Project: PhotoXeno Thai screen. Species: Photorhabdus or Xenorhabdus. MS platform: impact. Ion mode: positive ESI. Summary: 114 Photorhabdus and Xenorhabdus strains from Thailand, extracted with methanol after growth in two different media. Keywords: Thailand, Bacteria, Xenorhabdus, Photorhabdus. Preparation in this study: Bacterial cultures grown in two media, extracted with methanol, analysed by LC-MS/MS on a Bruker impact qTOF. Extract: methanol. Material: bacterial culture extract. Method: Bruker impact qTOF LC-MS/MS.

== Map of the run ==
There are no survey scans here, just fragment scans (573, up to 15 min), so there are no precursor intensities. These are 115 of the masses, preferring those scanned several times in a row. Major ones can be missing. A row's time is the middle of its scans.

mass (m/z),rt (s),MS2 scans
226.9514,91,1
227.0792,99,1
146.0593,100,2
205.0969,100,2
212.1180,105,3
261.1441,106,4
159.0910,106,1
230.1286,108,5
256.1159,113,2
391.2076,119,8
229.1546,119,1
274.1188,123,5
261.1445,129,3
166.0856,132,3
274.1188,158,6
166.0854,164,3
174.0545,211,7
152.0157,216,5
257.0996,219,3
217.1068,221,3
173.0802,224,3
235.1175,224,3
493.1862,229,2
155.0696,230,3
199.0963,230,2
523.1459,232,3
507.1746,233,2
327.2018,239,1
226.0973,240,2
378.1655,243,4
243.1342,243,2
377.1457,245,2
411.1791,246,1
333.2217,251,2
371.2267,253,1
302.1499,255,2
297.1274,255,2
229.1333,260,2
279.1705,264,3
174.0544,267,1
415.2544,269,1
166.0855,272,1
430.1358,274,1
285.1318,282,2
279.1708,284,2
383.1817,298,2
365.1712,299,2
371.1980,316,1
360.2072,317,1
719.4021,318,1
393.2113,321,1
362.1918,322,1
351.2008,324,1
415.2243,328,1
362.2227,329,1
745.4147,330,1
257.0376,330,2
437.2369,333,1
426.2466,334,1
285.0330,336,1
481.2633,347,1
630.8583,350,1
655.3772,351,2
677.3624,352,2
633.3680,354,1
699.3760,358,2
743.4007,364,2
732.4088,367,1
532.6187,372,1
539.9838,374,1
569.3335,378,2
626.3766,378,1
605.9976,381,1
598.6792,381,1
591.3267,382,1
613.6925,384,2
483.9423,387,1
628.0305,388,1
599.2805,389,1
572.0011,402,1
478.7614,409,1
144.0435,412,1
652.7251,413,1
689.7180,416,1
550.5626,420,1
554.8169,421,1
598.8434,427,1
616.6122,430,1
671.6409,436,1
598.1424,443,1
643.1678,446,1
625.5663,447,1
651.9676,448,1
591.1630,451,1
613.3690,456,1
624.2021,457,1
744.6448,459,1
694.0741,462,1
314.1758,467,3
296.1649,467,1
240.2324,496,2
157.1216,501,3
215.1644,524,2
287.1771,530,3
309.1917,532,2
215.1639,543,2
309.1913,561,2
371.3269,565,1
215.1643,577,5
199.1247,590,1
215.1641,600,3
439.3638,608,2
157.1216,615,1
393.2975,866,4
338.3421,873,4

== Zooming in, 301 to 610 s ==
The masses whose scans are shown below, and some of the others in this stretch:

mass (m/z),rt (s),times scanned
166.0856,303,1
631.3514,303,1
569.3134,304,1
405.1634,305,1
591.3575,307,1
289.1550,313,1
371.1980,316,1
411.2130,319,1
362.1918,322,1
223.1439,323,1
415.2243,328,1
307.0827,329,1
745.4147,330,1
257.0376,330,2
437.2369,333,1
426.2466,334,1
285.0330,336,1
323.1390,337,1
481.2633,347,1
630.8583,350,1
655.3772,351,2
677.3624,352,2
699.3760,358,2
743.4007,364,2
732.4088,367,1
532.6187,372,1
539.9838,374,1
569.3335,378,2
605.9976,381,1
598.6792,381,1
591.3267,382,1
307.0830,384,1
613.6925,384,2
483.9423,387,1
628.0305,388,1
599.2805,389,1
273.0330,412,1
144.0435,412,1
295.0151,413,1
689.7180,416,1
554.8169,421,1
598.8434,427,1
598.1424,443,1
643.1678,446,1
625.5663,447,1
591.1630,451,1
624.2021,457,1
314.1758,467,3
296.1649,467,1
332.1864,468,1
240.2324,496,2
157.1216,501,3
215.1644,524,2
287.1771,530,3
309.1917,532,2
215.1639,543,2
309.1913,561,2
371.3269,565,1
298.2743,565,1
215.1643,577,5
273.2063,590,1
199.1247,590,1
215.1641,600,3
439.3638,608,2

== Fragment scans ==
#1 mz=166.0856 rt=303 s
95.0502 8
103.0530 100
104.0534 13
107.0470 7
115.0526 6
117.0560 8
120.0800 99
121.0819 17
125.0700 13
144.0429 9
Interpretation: Ion C9H12NO2+, likely [M+H]+ of C9H11NO2; structure open.
Annotated peaks: m/z 95.0502 C6H7O+ loss of C3H5NO; m/z 103.0530 C8H7+ loss of CH5NO2; m/z 107.0470 C7H7O+ loss of C2H5NO; m/z 120.0800 C8H10N+ loss of CH2O2
Candidates for C9H11NO2 [M+H]+, with the chance of each: Phenylalanine, NC(Cc1ccccc1)C(=O)O 26%; none of these 74%

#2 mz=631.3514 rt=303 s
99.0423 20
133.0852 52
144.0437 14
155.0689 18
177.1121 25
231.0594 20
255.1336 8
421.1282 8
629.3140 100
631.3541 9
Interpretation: Tentative composition C28H55O15+.

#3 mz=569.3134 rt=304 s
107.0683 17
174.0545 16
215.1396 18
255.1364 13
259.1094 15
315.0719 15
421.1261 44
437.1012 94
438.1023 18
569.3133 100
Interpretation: Low-mass fragments fit 107.0683 C4H11O3+. Formula: undetermined. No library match.

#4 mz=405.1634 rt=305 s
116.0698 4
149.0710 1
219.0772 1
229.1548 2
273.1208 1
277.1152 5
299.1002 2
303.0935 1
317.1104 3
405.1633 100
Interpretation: Mass differences fit C5H8O4 to 273.1208. Low-mass fragments fit 116.0698 C5H10NO2+. Ranked ion formulas (unconfirmed): C20H25N2O7+ 0.35. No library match.

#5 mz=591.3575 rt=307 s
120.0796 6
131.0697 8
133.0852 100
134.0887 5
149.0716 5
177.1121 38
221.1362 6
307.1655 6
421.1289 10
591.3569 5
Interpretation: Tentatively HO-PEG13-OH, OCCOCCOCCOCCOCCOCCOCCOCCOCCOCCOCCOCCOCCO (C26H54O14, [M+H]+). Class: Organooxygen compounds.
Annotated peaks: m/z 307.1655 C21H23O2+; m/z 591.3569 C26H55O14+ (precursor)
Candidates for C26H54O14 [M+H]+, with the chance of each: HO-PEG13-OH, OCCOCCOCCOCCOCCOCCOCCOCCOCCOCCOCCOCCOCCO 58%; none of these 42%

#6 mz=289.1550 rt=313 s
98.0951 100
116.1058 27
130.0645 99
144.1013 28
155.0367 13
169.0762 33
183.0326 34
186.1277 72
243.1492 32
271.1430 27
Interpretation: Ion C16H21N2O3+, likely [M+H]+ of C16H20N2O3; structure open.
Annotated peaks: m/z 98.0951 C6H12N+; m/z 116.1058 C6H14NO+; m/z 130.0645 C9H8N+; m/z 144.1013 C7H14NO2+; m/z 169.0762 C11H9N2+; m/z 186.1277 C13H16N+; m/z 243.1492 C15H19N2O+ loss of CH2O2; m/z 271.1430 C16H19N2O2+ loss of H2O

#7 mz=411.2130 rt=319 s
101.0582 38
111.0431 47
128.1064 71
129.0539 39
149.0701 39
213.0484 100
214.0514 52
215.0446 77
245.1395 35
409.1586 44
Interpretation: Formula: undetermined. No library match.

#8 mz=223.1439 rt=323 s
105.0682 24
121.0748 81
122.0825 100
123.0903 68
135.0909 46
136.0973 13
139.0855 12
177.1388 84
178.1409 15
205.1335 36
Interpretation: Tentative composition C12H19N2O2+.
Annotated peaks: m/z 105.0682 C8H9+; m/z 121.0748 C7H9N2+; m/z 123.0903 C7H11N2+; m/z 135.0909 C8H11N2+ loss of C4H8O2; m/z 139.0855 C7H11N2O+ loss of C5H8O; m/z 177.1388 C11H17N2+ loss of CH2O2; m/z 205.1335 C12H17N2O+ loss of H2O

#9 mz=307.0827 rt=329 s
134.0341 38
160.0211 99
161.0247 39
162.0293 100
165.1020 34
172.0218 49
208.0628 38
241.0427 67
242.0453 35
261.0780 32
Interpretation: Mass differences fit CH2O2 to 261.0780. Ranked ion formulas (unconfirmed): C13H15N4O3S+ 0.49. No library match.

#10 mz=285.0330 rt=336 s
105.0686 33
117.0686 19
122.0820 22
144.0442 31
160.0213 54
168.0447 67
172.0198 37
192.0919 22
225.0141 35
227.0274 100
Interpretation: Mass differences fit C2H4O2 to 225.0141. Ranked ion formulas (unconfirmed): C11H13N2O3S2+ 0.36. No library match.

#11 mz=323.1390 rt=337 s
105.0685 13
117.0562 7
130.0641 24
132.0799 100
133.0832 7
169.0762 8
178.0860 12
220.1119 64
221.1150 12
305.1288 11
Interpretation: Ion C19H19N2O3+, likely [M+H]+ of C19H18N2O3; structure open. Class: Carboxylic acids and derivatives.
Annotated peaks: m/z 105.0685 C8H9+; m/z 130.0641 C9H8N+; m/z 132.0799 C9H10N+; m/z 169.0762 C11H9N2+; m/z 178.0860 C10H12NO2+; m/z 220.1119 C16H14N+; m/z 305.1288 C19H17N2O2+ loss of H2O
Candidates for C19H18N2O3 [M+H]+, with the chance of each: O=C(CNC(Cc1ccccc1)C(=O)O)c1c[nH]c2ccccc12 (in silico) 16%; none of these 84%

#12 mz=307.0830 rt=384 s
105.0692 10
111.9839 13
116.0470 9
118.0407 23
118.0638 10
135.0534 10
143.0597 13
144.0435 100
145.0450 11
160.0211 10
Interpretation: Ranked ion formulas (unconfirmed): C13H15N4O3S+ 0.42. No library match.

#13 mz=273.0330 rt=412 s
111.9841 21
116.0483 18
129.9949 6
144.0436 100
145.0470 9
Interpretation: [M+H]+ of C13H8N2O3S, probably Indolokine A5, O=C(O)c1csc(C(=O)c2c[nH]c3ccccc23)n1. Class: Indoles and derivatives.
Annotated peaks: m/z 111.9841 C4H2NOS+; m/z 116.0483 C8H6N+ (*c1c[nH]c2ccccc12); m/z 129.9949 C4H4NO2S+ (*c1nc(C(=O)O)cs1); m/z 144.0436 C9H6NO+ (*C(=O)c1c[nH]c2ccccc12)
Candidates for C13H8N2O3S [M+H]+, with the chance of each: Indolokine A5, O=C(O)c1csc(C(=O)c2c[nH]c3ccccc23)n1 74%; 1H-indole-3-carbonyl 1,3-thiazole-4-carboxylate, O=C(OC(=O)c1c[nH]c2ccccc12)c1cscn1 3%; none of these 23%

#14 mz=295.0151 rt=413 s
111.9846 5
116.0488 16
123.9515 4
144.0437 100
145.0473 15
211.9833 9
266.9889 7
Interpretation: Comes out with scan 13, and the two masses fit one molecule, C13H8N2O3S, as [M+H]+ there and [M+Na]+ here. Tentatively Indolokine A5, O=C(O)c1csc(C(=O)c2c[nH]c3ccccc23)n1 (C13H8N2O3S, [M+Na]+). Class: Indoles and derivatives. Another ion of the same compound would help confirm this.
Annotated peaks: m/z 111.9846 C4H2NOS+; m/z 116.0488 C8H6N+; m/z 144.0437 C9H6NO+

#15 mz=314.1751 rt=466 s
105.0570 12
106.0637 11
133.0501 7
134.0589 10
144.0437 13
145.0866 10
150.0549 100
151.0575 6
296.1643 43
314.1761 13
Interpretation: Mass differences fit H2O to 296.1643. Ranked ion formulas (unconfirmed): C19H24NO3+ 0.73; C16H28NO3S+ 0.26. The first would be C19H23NO3 as [M+H]+. Assuming C19H24NO3+: assigned ions: 296.1643 C19H22NO2+, 150.0549 C8H8NO2+, 145.0866 C7H13O3+, 144.0437 C9H6NO+, 134.0589 C8H8NO+, 106.0637 C7H8N+. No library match.

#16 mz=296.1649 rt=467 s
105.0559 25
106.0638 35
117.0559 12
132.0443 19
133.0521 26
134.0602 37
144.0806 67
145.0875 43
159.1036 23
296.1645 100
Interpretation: Ranked ion formulas (unconfirmed): C19H22NO2+ 0.35; C16H26NO2S+ 0.32. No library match.

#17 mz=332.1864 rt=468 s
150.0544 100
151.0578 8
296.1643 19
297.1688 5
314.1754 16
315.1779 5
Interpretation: Mass differences fit H2O to 314.1754, 2 H2O to 296.1643. Ranked ion formulas (unconfirmed): C19H26NO4+ 0.53; C16H30NO4S+ 0.47. The first would be C19H25NO4 as [M+H]+. Assuming C19H26NO4+: assigned product ions: 314.1754 C19H24NO3+, 296.1643 C19H22NO2+, 150.0544 C8H8NO2+. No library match.

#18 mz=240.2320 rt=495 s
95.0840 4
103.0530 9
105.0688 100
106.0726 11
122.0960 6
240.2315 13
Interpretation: Composition C15H30NO+; not identified further.
Annotated peaks: m/z 95.0840 C7H11+; m/z 105.0688 C8H9+; m/z 122.0960 C8H12N+; m/z 240.2315 C15H30NO+ (precursor)

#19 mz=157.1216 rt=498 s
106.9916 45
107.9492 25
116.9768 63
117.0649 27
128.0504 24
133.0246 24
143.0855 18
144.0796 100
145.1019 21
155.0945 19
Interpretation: Tentative composition C9H17O2+. Some main peaks are unassigned, so the spectrum may be mixed.

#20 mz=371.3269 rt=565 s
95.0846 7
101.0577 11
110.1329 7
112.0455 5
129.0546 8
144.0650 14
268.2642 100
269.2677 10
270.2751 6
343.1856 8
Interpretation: Ranked ion formulas (unconfirmed): C21H43N2O3+ 0.14. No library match.

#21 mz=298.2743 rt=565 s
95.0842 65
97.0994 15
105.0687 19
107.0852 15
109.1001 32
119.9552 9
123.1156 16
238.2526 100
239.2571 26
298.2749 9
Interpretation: Tentative composition C18H36NO2+.
Annotated peaks: m/z 95.0842 C7H11+; m/z 97.0994 C7H13+; m/z 105.0687 C8H9+; m/z 107.0852 C8H11+; m/z 109.1001 C8H13+; m/z 123.1156 C9H15+; m/z 238.2526 C16H32N+ loss of C2H4O2; m/z 298.2749 C18H36NO2+ (precursor)

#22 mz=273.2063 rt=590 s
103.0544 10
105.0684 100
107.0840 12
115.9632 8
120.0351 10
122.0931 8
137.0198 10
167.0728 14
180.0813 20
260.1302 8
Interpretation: Ranked ion formulas (unconfirmed): C15H29O4+ 0.12. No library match.

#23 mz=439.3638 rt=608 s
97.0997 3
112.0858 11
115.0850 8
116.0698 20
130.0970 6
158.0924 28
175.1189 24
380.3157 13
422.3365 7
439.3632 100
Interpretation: Tentatively the lipid FA 18:1 amide of arginine (C24H46N4O3, [M+H]+).
Annotated peaks: m/z 97.0997 C7H13+; m/z 112.0858 C5H10N3+; m/z 115.0850 C5H11N2O+; m/z 116.0698 C5H10NO2+; m/z 130.0970 C5H12N3O+; m/z 158.0924 C6H12N3O2+; m/z 175.1189 C6H15N4O2+; m/z 380.3157 C23H42NO3+ loss of CH5N3; m/z 422.3365 C24H44N3O3+ loss of NH3; m/z 439.3632 C24H47N4O3+ (precursor)

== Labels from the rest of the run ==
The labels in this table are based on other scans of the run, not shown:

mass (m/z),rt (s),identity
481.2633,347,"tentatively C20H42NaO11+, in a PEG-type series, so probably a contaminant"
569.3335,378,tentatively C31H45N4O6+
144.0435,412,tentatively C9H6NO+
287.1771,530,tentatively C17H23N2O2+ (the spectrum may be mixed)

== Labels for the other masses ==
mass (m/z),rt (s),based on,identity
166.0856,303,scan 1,probably C9H11NO2 [M+H]+
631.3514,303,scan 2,tentatively C28H55O15+
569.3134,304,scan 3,unlabelled
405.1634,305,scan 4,unlabelled
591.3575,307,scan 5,"tentatively HO-PEG13-OH, C26H54O14 [M+H]+, usually a lab contaminant"
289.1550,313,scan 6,probably C16H20N2O3 [M+H]+
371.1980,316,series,"probably a PEG-type polymer or detergent, one of a series with steps of C2H4O"
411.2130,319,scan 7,unlabelled
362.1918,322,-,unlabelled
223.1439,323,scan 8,tentatively C12H19N2O2+
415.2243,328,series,"probably a PEG-type polymer or detergent, one of a series with steps of C2H4O"
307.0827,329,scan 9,unlabelled
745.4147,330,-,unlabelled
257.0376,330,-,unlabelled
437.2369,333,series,"probably a PEG-type polymer or detergent, one of a series with steps of C2H4O"
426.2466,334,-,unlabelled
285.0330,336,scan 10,unlabelled
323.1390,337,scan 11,probably C19H18N2O3 [M+H]+
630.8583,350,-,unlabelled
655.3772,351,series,"probably a PEG-type polymer or detergent, one of a series with steps of C2H4O"
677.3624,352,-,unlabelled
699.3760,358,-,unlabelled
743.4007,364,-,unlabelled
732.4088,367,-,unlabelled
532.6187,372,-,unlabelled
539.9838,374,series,"probably a PEG-type polymer or detergent, one of a series with steps of C2H4O"
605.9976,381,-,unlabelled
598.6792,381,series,"probably a PEG-type polymer or detergent, one of a series with steps of C2H4O"
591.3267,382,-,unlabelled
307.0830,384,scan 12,unlabelled
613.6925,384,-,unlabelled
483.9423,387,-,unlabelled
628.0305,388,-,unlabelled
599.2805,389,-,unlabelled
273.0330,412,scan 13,"likely Indolokine A5, C13H8N2O3S [M+H]+"
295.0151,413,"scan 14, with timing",probably [M+Na]+ of the molecule that gives 273.0330 (likely Indolokine A5)
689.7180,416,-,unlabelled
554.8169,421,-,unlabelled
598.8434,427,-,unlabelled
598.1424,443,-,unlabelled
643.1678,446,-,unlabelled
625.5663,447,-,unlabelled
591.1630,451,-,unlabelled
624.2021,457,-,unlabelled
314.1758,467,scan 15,unlabelled
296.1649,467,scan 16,unlabelled
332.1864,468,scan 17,unlabelled
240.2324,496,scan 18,C15H30NO+
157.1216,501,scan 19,tentatively C9H17O2+ (the spectrum may be mixed)
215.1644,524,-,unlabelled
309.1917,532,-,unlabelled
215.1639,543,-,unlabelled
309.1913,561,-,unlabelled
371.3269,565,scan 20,unlabelled
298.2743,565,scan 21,tentatively C18H36NO2+
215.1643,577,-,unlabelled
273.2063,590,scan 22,unlabelled
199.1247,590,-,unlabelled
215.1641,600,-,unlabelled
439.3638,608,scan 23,"tentatively FA 18:1 amide of arginine, C24H46N4O3 [M+H]+"

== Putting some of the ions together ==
- At 412 s, 2 masses probably come from one molecule, likely Indolokine A5 (C13H8N2O3S): 273.0330 [M+H]+ and 295.0151 [M+Na]+.